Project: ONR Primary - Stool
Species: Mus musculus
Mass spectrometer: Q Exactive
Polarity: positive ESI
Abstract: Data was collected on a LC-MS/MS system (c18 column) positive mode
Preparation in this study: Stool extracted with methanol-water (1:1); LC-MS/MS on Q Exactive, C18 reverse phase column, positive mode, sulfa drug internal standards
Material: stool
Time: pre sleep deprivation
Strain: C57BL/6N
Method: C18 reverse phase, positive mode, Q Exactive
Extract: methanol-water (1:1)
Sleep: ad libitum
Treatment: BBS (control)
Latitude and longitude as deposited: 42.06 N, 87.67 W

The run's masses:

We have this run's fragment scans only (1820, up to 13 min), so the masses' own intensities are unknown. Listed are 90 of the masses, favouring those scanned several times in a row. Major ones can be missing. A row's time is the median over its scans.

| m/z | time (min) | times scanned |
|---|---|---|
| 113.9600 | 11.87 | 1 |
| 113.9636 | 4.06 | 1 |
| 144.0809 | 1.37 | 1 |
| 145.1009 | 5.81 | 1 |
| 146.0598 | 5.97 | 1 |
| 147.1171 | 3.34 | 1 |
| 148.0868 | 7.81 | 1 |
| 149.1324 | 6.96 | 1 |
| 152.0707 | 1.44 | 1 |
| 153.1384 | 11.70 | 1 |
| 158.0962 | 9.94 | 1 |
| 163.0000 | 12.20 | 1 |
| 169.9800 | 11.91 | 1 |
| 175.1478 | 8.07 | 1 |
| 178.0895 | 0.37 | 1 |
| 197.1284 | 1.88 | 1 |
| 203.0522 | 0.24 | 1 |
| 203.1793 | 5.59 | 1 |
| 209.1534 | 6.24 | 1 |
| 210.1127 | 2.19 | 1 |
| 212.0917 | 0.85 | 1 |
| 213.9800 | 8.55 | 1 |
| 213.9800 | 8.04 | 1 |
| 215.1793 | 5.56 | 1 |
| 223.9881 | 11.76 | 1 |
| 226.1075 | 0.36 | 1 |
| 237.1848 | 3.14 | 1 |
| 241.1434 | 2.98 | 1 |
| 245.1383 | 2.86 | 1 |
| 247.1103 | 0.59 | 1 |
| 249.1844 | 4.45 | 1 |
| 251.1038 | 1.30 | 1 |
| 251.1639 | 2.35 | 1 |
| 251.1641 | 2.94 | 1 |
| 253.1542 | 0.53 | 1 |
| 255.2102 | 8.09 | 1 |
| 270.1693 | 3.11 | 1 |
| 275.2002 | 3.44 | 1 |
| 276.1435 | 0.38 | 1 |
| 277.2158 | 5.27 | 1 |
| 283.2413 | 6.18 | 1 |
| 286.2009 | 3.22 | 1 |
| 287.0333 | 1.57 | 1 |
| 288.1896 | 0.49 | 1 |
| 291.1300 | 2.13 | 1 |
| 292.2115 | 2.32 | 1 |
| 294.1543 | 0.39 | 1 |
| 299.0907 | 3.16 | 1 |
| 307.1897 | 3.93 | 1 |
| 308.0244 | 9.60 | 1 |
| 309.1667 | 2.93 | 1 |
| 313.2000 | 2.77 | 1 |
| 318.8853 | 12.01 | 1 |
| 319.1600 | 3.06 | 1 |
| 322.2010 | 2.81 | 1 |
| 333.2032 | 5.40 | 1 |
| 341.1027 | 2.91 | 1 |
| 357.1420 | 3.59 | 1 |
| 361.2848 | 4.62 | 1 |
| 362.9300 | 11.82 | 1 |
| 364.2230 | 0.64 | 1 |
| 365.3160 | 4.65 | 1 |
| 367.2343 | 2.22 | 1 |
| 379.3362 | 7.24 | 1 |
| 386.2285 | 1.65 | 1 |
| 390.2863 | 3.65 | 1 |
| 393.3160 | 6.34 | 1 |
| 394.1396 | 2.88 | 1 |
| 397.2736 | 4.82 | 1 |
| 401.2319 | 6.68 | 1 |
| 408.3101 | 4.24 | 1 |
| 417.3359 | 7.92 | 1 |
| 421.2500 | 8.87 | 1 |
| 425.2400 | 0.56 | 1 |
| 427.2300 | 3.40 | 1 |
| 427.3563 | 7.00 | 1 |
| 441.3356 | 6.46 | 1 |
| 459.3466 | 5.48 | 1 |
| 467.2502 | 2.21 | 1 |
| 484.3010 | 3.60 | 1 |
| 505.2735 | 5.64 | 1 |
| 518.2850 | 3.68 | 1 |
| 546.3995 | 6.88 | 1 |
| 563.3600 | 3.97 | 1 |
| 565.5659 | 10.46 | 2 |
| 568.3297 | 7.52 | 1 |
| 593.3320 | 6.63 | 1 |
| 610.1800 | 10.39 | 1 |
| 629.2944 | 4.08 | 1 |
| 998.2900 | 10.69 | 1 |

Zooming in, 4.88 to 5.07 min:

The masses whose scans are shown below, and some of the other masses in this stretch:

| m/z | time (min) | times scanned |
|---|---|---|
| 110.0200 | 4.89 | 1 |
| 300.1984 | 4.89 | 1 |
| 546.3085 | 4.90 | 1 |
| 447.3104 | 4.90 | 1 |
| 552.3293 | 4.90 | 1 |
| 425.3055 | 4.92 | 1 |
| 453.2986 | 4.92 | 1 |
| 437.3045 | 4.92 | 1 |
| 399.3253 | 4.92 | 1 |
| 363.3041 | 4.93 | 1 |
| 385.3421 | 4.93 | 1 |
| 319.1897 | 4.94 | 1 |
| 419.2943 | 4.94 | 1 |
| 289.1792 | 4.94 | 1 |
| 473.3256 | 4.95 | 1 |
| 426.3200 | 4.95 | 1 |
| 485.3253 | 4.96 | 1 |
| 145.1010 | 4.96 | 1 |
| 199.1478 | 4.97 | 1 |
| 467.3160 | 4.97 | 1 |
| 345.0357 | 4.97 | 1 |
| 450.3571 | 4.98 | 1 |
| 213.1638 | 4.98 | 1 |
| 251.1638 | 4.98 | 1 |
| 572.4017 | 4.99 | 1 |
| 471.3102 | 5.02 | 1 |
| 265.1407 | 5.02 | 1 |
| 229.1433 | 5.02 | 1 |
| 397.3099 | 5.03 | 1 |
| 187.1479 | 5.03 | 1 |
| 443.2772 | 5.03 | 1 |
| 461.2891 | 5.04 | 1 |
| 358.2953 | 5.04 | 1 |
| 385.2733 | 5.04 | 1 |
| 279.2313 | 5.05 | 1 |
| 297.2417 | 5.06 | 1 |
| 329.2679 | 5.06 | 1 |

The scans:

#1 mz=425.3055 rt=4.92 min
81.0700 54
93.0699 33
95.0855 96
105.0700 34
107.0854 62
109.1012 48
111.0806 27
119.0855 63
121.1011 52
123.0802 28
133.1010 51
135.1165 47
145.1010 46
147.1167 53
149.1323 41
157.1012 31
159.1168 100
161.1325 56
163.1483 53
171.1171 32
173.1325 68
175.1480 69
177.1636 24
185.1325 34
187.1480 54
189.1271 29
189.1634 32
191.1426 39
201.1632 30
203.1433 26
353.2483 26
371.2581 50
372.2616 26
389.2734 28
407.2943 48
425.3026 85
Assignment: Level 3: related to the [M+H-H2O]+ ion of enoxolone, CC1(C(=O)O)CCC2(C)CCC3(C)C(=CC(=O)C4C5(C)CCC(O)C(C)(C)C5CCC43C)C2C1, with -C2H4 (-28.0313 Da). That gives C28H41O3+. The formula is firmer than the structure.
Peak formulas, by exact mass:
  81.0700: C6H9+
  93.0699: C7H9+
  95.0855: C7H11+
  105.0700: C8H9+
  107.0854: C8H11+
  109.1012: C8H13+
  119.0855: C9H11+
  121.1011: C9H13+
  133.1010: C10H13+
  135.1165: C10H15+
  145.1010: C11H13+
  147.1167: C11H15+
  149.1323: C11H17+
  157.1012: C12H13+
  159.1168: C12H15+
  161.1325: C12H17+
  163.1483: C12H19+
  171.1171: C13H15+
  173.1325: C13H17+
  175.1480: C13H19+
  185.1325: C14H17+
  187.1480: C14H19+
  189.1271: C13H17O+
  189.1634: C14H21+
  201.1632: C15H21+
  407.2943: C28H39O2+ loss of H2O
  425.3026: C28H41O3+ precursor

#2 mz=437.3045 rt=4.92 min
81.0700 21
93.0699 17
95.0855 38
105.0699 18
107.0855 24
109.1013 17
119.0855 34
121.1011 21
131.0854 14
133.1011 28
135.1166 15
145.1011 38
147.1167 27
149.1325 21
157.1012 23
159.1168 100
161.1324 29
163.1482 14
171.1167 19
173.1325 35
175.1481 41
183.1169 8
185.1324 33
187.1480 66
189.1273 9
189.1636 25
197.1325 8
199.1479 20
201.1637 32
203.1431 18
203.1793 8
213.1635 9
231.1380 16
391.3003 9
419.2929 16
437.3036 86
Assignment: The ion is C29H41O3+.
Peak formulas, by exact mass:
  81.0700: C6H9+
  93.0699: C7H9+
  95.0855: C7H11+
  105.0699: C8H9+
  107.0855: C8H11+
  109.1013: C8H13+
  119.0855: C9H11+
  121.1011: C9H13+
  131.0854: C10H11+
  133.1011: C10H13+
  135.1166: C10H15+
  145.1011: C11H13+
  147.1167: C11H15+
  149.1325: C11H17+
  157.1012: C12H13+
  159.1168: C12H15+
  161.1324: C12H17+
  163.1482: C12H19+
  171.1167: C13H15+
  173.1325: C13H17+
  175.1481: C13H19+
  183.1169: C14H15+
  185.1324: C14H17+
  187.1480: C14H19+
  189.1273: C13H17O+
  189.1636: C14H21+
  197.1325: C15H17+
  199.1479: C15H19+
  201.1637: C15H21+
  203.1431: C14H19O+
  203.1793: C15H23+
  213.1635: C16H21+
  231.1380: C15H19O2+
  391.3003: C28H39O+ loss of CH2O2
  419.2929: C29H39O2+ loss of H2O
  437.3036: C29H41O3+ precursor

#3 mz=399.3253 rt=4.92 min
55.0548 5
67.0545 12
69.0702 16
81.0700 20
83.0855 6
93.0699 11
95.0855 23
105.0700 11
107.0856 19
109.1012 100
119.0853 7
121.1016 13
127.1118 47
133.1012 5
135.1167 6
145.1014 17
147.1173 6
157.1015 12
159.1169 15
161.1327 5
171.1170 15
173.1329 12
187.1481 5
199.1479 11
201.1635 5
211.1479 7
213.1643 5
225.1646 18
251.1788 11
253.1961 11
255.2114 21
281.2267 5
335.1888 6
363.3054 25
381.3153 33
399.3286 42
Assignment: The ion is C27H43O2+. Likely class: Steroids and steroid derivatives.
Peak formulas, by exact mass:
  55.0548: C4H7+
  67.0545: C5H7+
  69.0702: C5H9+
  81.0700: C6H9+
  83.0855: C6H11+
  93.0699: C7H9+
  95.0855: C7H11+
  105.0700: C8H9+
  107.0856: C8H11+
  109.1012: C8H13+
  119.0853: C9H11+
  121.1016: C9H13+
  127.1118: C8H15O+
  133.1012: C10H13+
  135.1167: C10H15+
  145.1014: C11H13+
  147.1173: C11H15+
  157.1015: C12H13+
  159.1169: C12H15+
  161.1327: C12H17+
  171.1170: C13H15+
  173.1329: C13H17+
  187.1481: C14H19+
  199.1479: C15H19+
  201.1635: C15H21+
  211.1479: C16H19+
  213.1643: C16H21+
  225.1646: C17H21+
  253.1961: C19H25+
  255.2114: C19H27+
  281.2267: C21H29+
  363.3054: C27H39+ loss of 2 H2O
  381.3153: C27H41O+ loss of H2O
  399.3286: C27H43O2+ precursor
Chance of each structure:
  CC(CCC1OC1(C)C)C1CCC2C3=CC=C4CC(O)CCC4(C)C3CCC21C as [M+H]+ (0.06)
  CC(C)CCC(O)C(C)(O)C1CCC2C3=CC=C4CC(O)CCC4(C)C3CCC21C as [M+H-H2O]+ (0.05)
  something else (0.89)

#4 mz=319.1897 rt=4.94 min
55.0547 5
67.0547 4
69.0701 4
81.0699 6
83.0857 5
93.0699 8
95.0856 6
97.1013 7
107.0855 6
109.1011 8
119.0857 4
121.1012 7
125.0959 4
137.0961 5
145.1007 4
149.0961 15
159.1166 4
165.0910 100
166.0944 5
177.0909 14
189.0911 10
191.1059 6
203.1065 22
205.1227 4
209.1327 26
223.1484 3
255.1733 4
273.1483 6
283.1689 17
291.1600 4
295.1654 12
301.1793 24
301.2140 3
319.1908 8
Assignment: The ion is C19H27O4+.
Peak formulas, by exact mass:
  55.0547: C4H7+
  69.0701: C5H9+
  81.0699: C6H9+
  83.0857: C6H11+
  93.0699: C7H9+
  95.0856: C7H11+
  97.1013: C7H13+
  107.0855: C8H11+
  109.1011: C8H13+
  119.0857: C9H11+
  121.1012: C9H13+
  125.0959: C8H13O+
  137.0961: C9H13O+
  145.1007: C11H13+
  149.0961: C10H13O+
  165.0910: C10H13O2+
  177.0909: C11H13O2+
  189.0911: C12H13O2+
  191.1059: C12H15O2+
  203.1065: C13H15O2+
  205.1227: C13H17O2+
  209.1327: C16H17+
  255.1733: C18H23O+ loss of CH2O2 + H2O
  273.1483: C17H21O3+ loss of C2H6O
  283.1689: C19H23O2+ loss of 2 H2O
  301.1793: C19H25O3+ loss of H2O
  319.1908: C19H27O4+ precursor

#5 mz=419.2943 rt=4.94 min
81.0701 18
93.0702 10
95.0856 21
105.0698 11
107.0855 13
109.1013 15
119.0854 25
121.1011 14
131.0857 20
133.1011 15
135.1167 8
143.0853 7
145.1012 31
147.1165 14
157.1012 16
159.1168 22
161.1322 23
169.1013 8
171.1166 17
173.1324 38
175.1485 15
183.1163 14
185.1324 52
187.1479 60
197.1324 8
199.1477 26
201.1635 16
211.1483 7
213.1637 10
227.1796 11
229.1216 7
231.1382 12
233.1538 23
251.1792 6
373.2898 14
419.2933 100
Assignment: The ion is C29H39O2+.
Peak formulas, by exact mass:
  81.0701: C6H9+
  93.0702: C7H9+
  95.0856: C7H11+
  105.0698: C8H9+
  107.0855: C8H11+
  109.1013: C8H13+
  119.0854: C9H11+
  121.1011: C9H13+
  131.0857: C10H11+
  133.1011: C10H13+
  135.1167: C10H15+
  143.0853: C11H11+
  145.1012: C11H13+
  147.1165: C11H15+
  157.1012: C12H13+
  159.1168: C12H15+
  161.1322: C12H17+
  169.1013: C13H13+
  171.1166: C13H15+
  173.1324: C13H17+
  175.1485: C13H19+
  183.1163: C14H15+
  185.1324: C14H17+
  187.1479: C14H19+
  197.1324: C15H17+
  199.1477: C15H19+
  201.1635: C15H21+
  211.1483: C16H19+
  213.1637: C16H21+
  227.1796: C17H23+
  229.1216: C15H17O2+
  231.1382: C15H19O2+
  233.1538: C15H21O2+
  251.1792: C19H23+
  373.2898: C28H37+ loss of CH2O2
  419.2933: C29H39O2+ precursor

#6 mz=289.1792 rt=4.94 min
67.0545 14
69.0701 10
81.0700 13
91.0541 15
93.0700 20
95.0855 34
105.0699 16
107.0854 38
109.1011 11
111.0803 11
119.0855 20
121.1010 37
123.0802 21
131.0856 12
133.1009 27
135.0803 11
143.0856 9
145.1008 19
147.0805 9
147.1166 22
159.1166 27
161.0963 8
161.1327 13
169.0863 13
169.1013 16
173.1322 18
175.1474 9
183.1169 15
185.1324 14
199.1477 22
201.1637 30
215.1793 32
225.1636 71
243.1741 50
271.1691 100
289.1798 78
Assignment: The ion is C18H25O3+.
Peak formulas, by exact mass:
  67.0545: C5H7+
  69.0701: C5H9+
  81.0700: C6H9+
  91.0541: C7H7+
  93.0700: C7H9+
  95.0855: C7H11+
  105.0699: C8H9+
  107.0854: C8H11+
  109.1011: C8H13+
  111.0803: C7H11O+
  119.0855: C9H11+
  121.1010: C9H13+
  123.0802: C8H11O+
  131.0856: C10H11+
  133.1009: C10H13+
  135.0803: C9H11O+
  143.0856: C11H11+
  145.1008: C11H13+
  147.0805: C10H11O+
  147.1166: C11H15+
  159.1166: C12H15+
  161.0963: C11H13O+
  161.1327: C12H17+
  169.0863: C9H13O3+
  169.1013: C13H13+
  173.1322: C13H17+
  175.1474: C13H19+
  183.1169: C14H15+
  185.1324: C14H17+
  199.1477: C15H19+ loss of C3H6O3
  201.1637: C15H21+ loss of C3H4O3
  215.1793: C16H23+ loss of C2H2O3
  225.1636: C17H21+ loss of CH2O2 + H2O
  243.1741: C17H23O+ loss of CH2O2
  271.1691: C18H23O2+ loss of H2O
  289.1798: C18H25O3+ precursor
Chance of each structure for C18H24O3 [M+H]+:
  CC1(C)C2CCC3CCCC4C(C=O)C(C(=O)O)=C(C2)C341 (0.06)
  CC1C=C2C3C(CCC2(C)C)OC(=O)C32CCC(=O)C12C (0.05)
  Hynapene C, CC1CC(C)C2C(=O)C(C)(C=CC=CC(=O)O)C=CC2C1 (0.05)
  CC12CCCC3(C)C(CC1)CC1=C(C(=O)O)C(C=O)CC123 (0.04)
  Fusaketide A, CC1CCC2C(C=CC3C4C(C)OC(=O)C4C(=O)C32C)C1 (0.04)
  something else (0.76)

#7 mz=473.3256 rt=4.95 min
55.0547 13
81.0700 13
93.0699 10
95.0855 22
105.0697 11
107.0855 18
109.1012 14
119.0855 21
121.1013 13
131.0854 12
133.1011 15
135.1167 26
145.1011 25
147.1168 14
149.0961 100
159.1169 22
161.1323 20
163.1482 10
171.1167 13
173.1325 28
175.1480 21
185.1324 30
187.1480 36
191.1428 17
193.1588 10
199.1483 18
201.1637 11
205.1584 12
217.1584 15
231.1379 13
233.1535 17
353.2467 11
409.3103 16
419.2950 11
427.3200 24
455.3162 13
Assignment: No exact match. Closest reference: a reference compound, C=C(C)C1CCC2(C(=O)O)CCC3(C)C(CCC4C5(C)CCC(=O)C(C)(C)C5C(O)CC43C)C12 ([M+H]+ 471.3469), shifted by +1.9793 (+O -CH2). Formula C29H44O5, [M+H]+. The link is tentative.
Peak formulas, by exact mass:
  81.0700: C6H9+
  93.0699: C7H9+
  95.0855: C7H11+
  105.0697: C8H9+
  107.0855: C8H11+
  109.1012: C8H13+
  119.0855: C9H11+
  121.1013: C9H13+
  131.0854: C10H11+
  133.1011: C10H13+
  135.1167: C10H15+
  145.1011: C11H13+
  147.1168: C11H15+
  149.0961: C10H13O+
  159.1169: C12H15+
  161.1323: C12H17+
  163.1482: C12H19+
  171.1167: C13H15+
  173.1325: C13H17+
  175.1480: C13H19+
  185.1324: C14H17+
  187.1480: C14H19+
  191.1428: C13H19O+
  193.1588: C13H21O+
  199.1483: C15H19+
  201.1637: C15H21+
  205.1584: C14H21O+
  217.1584: C15H21O+
  233.1535: C15H21O2+
  409.3103: C28H41O2+ loss of CH2O2 + H2O
  455.3162: C29H43O4+ loss of H2O

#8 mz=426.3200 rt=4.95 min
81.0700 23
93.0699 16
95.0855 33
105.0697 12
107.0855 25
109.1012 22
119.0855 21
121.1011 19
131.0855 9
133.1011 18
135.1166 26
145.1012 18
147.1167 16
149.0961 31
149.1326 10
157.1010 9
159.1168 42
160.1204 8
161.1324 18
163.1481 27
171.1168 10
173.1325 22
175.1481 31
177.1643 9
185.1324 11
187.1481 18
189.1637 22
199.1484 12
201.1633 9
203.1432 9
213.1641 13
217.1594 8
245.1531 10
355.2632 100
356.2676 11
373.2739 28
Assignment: C24H44NO5+; most likely C24H40O5 as [M+NH4]+. No structure assigned. Likely class: Steroids and steroid derivatives.
Peak formulas, by exact mass:
  81.0700: C6H9+
  93.0699: C7H9+
  95.0855: C7H11+
  105.0697: C8H9+
  107.0855: C8H11+
  109.1012: C8H13+
  119.0855: C9H11+
  121.1011: C9H13+
  131.0855: C10H11+
  133.1011: C10H13+
  135.1166: C10H15+
  145.1012: C11H13+
  147.1167: C11H15+
  149.0961: C10H13O+
  149.1326: C11H17+
  157.1010: C12H13+
  159.1168: C12H15+
  161.1324: C12H17+
  163.1481: C12H19+
  171.1168: C13H15+
  173.1325: C13H17+
  175.1481: C13H19+
  177.1643: C13H21+
  185.1324: C14H17+
  187.1481: C14H19+
  189.1637: C14H21+
  199.1484: C15H19+
  201.1633: C15H21+
  203.1432: C14H19O+
  213.1641: C16H21+
  217.1594: C15H21O+
  355.2632: C24H35O2+
  373.2739: C24H37O3+ loss of 2 H2O + NH3

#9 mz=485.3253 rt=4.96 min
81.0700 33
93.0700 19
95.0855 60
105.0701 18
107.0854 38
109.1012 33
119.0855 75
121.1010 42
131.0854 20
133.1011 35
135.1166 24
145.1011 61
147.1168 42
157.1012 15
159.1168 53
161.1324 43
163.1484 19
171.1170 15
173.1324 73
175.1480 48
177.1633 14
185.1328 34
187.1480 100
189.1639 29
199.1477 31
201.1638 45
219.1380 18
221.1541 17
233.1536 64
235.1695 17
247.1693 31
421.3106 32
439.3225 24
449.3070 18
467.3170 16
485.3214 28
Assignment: Level 3: related to the [M+H-H2O]+ ion of Asiatic Acid, CC1CCC2(C(=O)O)CCC3(C)C(=CCC4C5(C)CC(O)C(O)C(C)(CO)C5CCC43C)C2C1C, with +O -H2 (+13.9793 Da). That gives C30H45O5+. Suggests CH2 oxidized to a carbonyl. The scaffold is a hypothesis.
Peak formulas, by exact mass:
  81.0700: C6H9+
  93.0700: C7H9+
  95.0855: C7H11+
  105.0701: C8H9+
  107.0854: C8H11+
  109.1012: C8H13+
  119.0855: C9H11+
  121.1010: C9H13+
  131.0854: C10H11+
  133.1011: C10H13+
  135.1166: C10H15+
  145.1011: C11H13+
  147.1168: C11H15+
  157.1012: C12H13+
  159.1168: C12H15+
  161.1324: C12H17+
  163.1484: C12H19+
  171.1170: C13H15+
  173.1324: C13H17+
  175.1480: C13H19+
  177.1633: C13H21+
  187.1480: C14H19+
  189.1639: C14H21+
  199.1477: C15H19+
  201.1638: C15H21+
  219.1380: C14H19O2+
  233.1536: C15H21O2+
  247.1693: C16H23O2+
  421.3106: C29H41O2+ loss of CH2O2 + H2O
  439.3225: C29H43O3+ loss of CH2O2
  467.3170: C30H43O4+ loss of H2O
  485.3214: C30H45O5+ precursor

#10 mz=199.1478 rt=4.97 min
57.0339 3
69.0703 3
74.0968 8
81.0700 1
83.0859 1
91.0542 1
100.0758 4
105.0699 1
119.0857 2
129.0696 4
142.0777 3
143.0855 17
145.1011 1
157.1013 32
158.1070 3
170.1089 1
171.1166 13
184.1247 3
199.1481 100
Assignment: The ion is C15H19+.
Peak formulas, by exact mass:
  69.0703: C5H9+
  91.0542: C7H7+
  119.0857: C9H11+ loss of C6H8
  129.0696: C10H9+ loss of C5H10
  143.0855: C11H11+ loss of C4H8
  157.1013: C12H13+ loss of C3H6
  171.1166: C13H15+ loss of C2H4
  199.1481: C15H19+ precursor

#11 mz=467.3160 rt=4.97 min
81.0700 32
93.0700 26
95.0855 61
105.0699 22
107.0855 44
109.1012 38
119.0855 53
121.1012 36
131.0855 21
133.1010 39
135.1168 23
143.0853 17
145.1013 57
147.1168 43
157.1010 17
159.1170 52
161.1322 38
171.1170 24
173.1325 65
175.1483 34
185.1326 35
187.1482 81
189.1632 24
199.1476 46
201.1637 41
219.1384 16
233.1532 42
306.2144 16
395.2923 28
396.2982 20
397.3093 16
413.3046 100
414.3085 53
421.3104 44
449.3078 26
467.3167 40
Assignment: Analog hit: Asiatic Acid | CC1CCC2(C(=O)O)CCC3(C)C(=CCC4C5(C)CC(O)C(O)C(C)(CO)C5CCC43C)C2C1C | [M+H-H2O]+ | delta -4.0313 | -H4. That gives C30H43O4+. The link is tentative.
Peak formulas, by exact mass:
  81.0700: C6H9+
  93.0700: C7H9+
  95.0855: C7H11+
  105.0699: C8H9+
  107.0855: C8H11+
  109.1012: C8H13+
  119.0855: C9H11+
  121.1012: C9H13+
  131.0855: C10H11+
  133.1010: C10H13+
  135.1168: C10H15+
  143.0853: C11H11+
  145.1013: C11H13+
  147.1168: C11H15+
  157.1010: C12H13+
  159.1170: C12H15+
  161.1322: C12H17+
  171.1170: C13H15+
  173.1325: C13H17+
  175.1483: C13H19+
  185.1326: C14H17+
  187.1482: C14H19+
  189.1632: C14H21+
  199.1476: C15H19+
  201.1637: C15H21+
  421.3104: C29H41O2+ loss of CH2O2
  467.3167: C30H43O4+ precursor

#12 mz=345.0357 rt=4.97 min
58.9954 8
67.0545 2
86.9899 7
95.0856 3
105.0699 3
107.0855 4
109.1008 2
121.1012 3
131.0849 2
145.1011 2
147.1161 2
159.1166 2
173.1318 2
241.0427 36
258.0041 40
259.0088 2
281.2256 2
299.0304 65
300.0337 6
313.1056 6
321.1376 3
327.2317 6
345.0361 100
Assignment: C16H13N2O3S2+; most likely C16H12N2O3S2 as [M+H]+. No structure assigned.
Peak formulas, by exact mass:
  58.9954: C2H3S+
  86.9899: C3H3OS+
  105.0699: C8H9+
  241.0427: C13H9N2OS+
  258.0041: C13H8NOS2+ loss of C3H5NO2
  299.0304: C15H11N2OS2+ loss of CH2O2
  345.0361: C16H13N2O3S2+ precursor
Chance of each structure for C16H12N2O3S2 [M+H]+:
  O=C(O)C1CSC(C2=NC3=CC(C=c4cc(O)ccc4=C3)S2)=N1 (0.08)
  COc1ccc2c(ccc3nc(C4=NC(C(=O)O)CS4)sc32)c1 (in silico) (0.05)
  something else (0.87)

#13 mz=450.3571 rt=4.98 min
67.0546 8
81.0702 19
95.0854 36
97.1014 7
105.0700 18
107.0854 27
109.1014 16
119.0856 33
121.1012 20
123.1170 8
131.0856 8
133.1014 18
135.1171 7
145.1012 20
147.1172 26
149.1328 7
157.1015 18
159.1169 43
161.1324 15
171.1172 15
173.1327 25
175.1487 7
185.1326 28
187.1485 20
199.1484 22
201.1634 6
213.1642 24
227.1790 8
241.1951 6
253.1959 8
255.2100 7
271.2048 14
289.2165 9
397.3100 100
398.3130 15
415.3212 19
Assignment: The ion is C27H48NO4+. Likely class: Steroids and steroid derivatives.
Peak formulas, by exact mass:
  67.0546: C5H7+
  81.0702: C6H9+
  95.0854: C7H11+
  97.1014: C7H13+
  105.0700: C8H9+
  107.0854: C8H11+
  109.1014: C8H13+
  119.0856: C9H11+
  121.1012: C9H13+
  123.1170: C9H15+
  131.0856: C10H11+
  133.1014: C10H13+
  135.1171: C10H15+
  145.1012: C11H13+
  147.1172: C11H15+
  149.1328: C11H17+
  157.1015: C12H13+
  159.1169: C12H15+
  161.1324: C12H17+
  171.1172: C13H15+
  173.1327: C13H17+
  175.1487: C13H19+
  185.1326: C14H17+
  187.1485: C14H19+
  199.1484: C15H19+
  201.1634: C15H21+
  213.1642: C16H21+
  227.1790: C17H23+
  241.1951: C18H25+
  289.2165: C19H29O2+
  397.3100: C27H41O2+ loss of 2 H2O + NH3
  415.3212: C27H43O3+ loss of H2O + NH3

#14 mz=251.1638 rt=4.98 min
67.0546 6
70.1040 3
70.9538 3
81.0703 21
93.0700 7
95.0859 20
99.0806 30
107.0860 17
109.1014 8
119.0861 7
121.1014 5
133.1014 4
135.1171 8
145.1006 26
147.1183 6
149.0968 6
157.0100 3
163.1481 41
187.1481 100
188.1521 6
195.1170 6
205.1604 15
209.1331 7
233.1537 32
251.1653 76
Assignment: The ion is C15H23O3+.
Peak formulas, by exact mass:
  67.0546: C5H7+
  81.0703: C6H9+
  93.0700: C7H9+
  95.0859: C7H11+
  99.0806: C6H11O+
  107.0860: C8H11+
  109.1014: C8H13+
  119.0861: C9H11+
  121.1014: C9H13+
  133.1014: C10H13+
  135.1171: C10H15+
  145.1006: C11H13+
  149.0968: C10H13O+
  163.1481: C12H19+ loss of C3H4O3
  187.1481: C14H19+ loss of CH2O2 + H2O
  233.1537: C15H21O2+ loss of H2O
  251.1653: C15H23O3+ precursor

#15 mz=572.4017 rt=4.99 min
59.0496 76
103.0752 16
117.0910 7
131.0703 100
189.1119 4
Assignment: C27H58NO11+; most likely C27H54O11 as [M+NH4]+. No structure assigned.
Peak formulas, by exact mass:
  59.0496: C3H7O+
  103.0752: C5H11O2+
  117.0910: C6H13O2+
  131.0703: C6H11O3+
Chance of each structure for C27H54O11 [M+NH4]+:
  CC(O)COC(C)COC(C)COC(C)COC(C)COC(C)COC(C)COC(C)COC(C)C(=O)O (in silico) (0.10)
  CC(O)COC(C)COC(C)COC(C)C(=O)OC(C)COC(C)COC(C)COC(C)COC(C)CO (0.08)
  CC(O)COC(C)COC(C)COC(C)COC(C)COC(C)COC(C)COC(C)COCCC(=O)O (0.07)
  something else (0.75)

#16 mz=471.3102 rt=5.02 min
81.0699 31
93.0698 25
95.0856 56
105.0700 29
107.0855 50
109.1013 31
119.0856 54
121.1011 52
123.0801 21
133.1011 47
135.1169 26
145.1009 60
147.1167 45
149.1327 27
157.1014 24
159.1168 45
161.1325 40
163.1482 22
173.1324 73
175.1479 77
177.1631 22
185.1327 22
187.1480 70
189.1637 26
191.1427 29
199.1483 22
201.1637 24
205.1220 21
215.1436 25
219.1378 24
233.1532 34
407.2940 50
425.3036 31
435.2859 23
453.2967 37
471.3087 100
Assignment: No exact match. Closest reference: Arjungenin, CC1(C)CCC2(C(=O)O)CCC3(C)C(=CCC4C5(C)CC(O)C(O)C(C)(CO)C5CCC43C)C2C1O ([M+H-H2O]+ 487.3418), shifted by -16.0313 (-CH4). Ion formula C29H43O5+. The scaffold is a hypothesis.
Peak formulas, by exact mass:
  93.0698: C7H9+
  95.0856: C7H11+
  105.0700: C8H9+
  107.0855: C8H11+
  109.1013: C8H13+
  119.0856: C9H11+
  121.1011: C9H13+
  133.1011: C10H13+
  135.1169: C10H15+
  145.1009: C11H13+
  147.1167: C11H15+
  157.1014: C12H13+
  159.1168: C12H15+
  161.1325: C12H17+
  163.1482: C12H19+
  173.1324: C13H17+
  175.1479: C13H19+
  185.1327: C14H17+
  187.1480: C14H19+
  189.1637: C14H21+
  191.1427: C13H19O+
  199.1483: C15H19+
  201.1637: C15H21+
  205.1220: C13H17O2+
  219.1378: C14H19O2+
  471.3087: C29H43O5+ precursor

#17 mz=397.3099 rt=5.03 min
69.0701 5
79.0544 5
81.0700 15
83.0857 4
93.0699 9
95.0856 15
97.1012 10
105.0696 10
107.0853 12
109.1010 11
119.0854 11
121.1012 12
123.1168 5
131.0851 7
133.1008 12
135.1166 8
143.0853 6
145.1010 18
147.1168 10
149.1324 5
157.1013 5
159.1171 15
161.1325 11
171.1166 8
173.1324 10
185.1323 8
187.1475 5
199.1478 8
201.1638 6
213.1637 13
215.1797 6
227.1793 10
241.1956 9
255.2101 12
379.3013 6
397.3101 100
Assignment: The ion is C27H41O2+. Likely class: Steroids and steroid derivatives.
Peak formulas, by exact mass:
  69.0701: C5H9+
  79.0544: C6H7+
  81.0700: C6H9+
  83.0857: C6H11+
  93.0699: C7H9+
  95.0856: C7H11+
  97.1012: C7H13+
  105.0696: C8H9+
  107.0853: C8H11+
  109.1010: C8H13+
  119.0854: C9H11+
  121.1012: C9H13+
  123.1168: C9H15+
  131.0851: C10H11+
  133.1008: C10H13+
  135.1166: C10H15+
  143.0853: C11H11+
  145.1010: C11H13+
  147.1168: C11H15+
  149.1324: C11H17+
  157.1013: C12H13+
  159.1171: C12H15+
  161.1325: C12H17+
  171.1166: C13H15+
  173.1324: C13H17+
  185.1323: C14H17+
  187.1475: C14H19+
  199.1478: C15H19+
  201.1638: C15H21+
  213.1637: C16H21+
  215.1797: C16H23+
  227.1793: C17H23+
  241.1956: C18H25+
  255.2101: C19H27+
  397.3101: C27H41O2+ precursor

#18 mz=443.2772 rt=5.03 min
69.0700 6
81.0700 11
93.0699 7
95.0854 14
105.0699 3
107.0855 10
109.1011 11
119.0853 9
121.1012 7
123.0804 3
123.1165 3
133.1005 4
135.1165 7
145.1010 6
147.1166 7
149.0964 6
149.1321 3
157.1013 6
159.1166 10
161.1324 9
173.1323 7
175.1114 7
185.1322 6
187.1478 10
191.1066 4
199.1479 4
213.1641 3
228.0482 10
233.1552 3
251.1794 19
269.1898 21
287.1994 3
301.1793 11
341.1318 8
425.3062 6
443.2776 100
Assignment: The ion is C27H39O5+.
Peak formulas, by exact mass:
  69.0700: C5H9+
  81.0700: C6H9+
  93.0699: C7H9+
  95.0854: C7H11+
  105.0699: C8H9+
  107.0855: C8H11+
  109.1011: C8H13+
  119.0853: C9H11+
  121.1012: C9H13+
  123.0804: C8H11O+
  123.1165: C9H15+
  133.1005: C10H13+
  135.1165: C10H15+
  145.1010: C11H13+
  147.1166: C11H15+
  149.0964: C10H13O+
  149.1321: C11H17+
  157.1013: C12H13+
  159.1166: C12H15+
  161.1324: C12H17+
  173.1323: C13H17+
  175.1114: C12H15O+
  185.1322: C14H17+
  187.1478: C14H19+
  191.1066: C12H15O2+
  199.1479: C15H19+
  213.1641: C16H21+
  251.1794: C19H23+
  269.1898: C19H25O+
  287.1994: C19H27O2+
  301.1793: C19H25O3+
  443.2776: C27H39O5+ precursor

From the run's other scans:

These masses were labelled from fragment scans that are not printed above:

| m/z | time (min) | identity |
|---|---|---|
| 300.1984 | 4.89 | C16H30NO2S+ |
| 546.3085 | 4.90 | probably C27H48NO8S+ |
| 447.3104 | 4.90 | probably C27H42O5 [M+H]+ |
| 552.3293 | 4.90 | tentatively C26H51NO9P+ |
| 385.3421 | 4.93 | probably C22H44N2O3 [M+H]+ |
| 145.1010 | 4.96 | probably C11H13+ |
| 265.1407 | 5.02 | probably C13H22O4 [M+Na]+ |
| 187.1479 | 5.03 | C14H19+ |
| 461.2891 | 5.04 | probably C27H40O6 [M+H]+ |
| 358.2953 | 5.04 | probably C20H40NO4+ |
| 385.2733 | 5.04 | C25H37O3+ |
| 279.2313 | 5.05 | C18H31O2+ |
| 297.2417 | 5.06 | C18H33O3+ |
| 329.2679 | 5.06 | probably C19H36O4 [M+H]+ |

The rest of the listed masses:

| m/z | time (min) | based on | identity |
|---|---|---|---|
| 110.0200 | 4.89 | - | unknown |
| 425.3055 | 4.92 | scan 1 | C28H41O3+ |
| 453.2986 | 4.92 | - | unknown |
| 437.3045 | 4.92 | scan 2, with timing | probably [M+H-2H2O]+ of the molecule that gives 473.3256 (C29H44O5) |
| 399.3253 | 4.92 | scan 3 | C27H43O2+ |
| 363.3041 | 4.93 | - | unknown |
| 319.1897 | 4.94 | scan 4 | C19H27O4+ |
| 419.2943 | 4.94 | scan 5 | C29H39O2+ |
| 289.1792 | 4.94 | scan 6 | C18H25O3+ |
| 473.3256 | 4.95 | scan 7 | probably C29H44O5 [M+H]+ |
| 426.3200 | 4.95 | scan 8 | probably C24H40O5 [M+NH4]+ |
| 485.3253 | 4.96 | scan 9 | C30H45O5+ |
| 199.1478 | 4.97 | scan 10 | C15H19+ |
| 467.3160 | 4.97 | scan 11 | C30H43O4+ |
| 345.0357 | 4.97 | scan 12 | probably C16H12N2O3S2 [M+H]+ |
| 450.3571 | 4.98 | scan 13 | C27H48NO4+ |
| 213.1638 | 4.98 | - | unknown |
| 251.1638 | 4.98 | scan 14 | C15H23O3+ |
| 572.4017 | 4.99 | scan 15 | probably C27H54O11 [M+NH4]+ |
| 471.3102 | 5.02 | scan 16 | C29H43O5+ |
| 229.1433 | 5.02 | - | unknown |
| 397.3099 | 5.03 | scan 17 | C27H41O2+ |
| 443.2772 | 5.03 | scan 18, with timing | probably [M+H-H2O]+ of the molecule that gives 461.2891 (C27H40O6) |

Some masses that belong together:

- At 4.95 min, 2 masses probably come from one molecule, C29H44O5: 473.3256 [M+H]+ and 437.3045 [M+H-2H2O]+.
- At 5.04 min, 2 masses probably come from one molecule, C27H40O6: 461.2891 [M+H]+ and 443.2772 [M+H-H2O]+.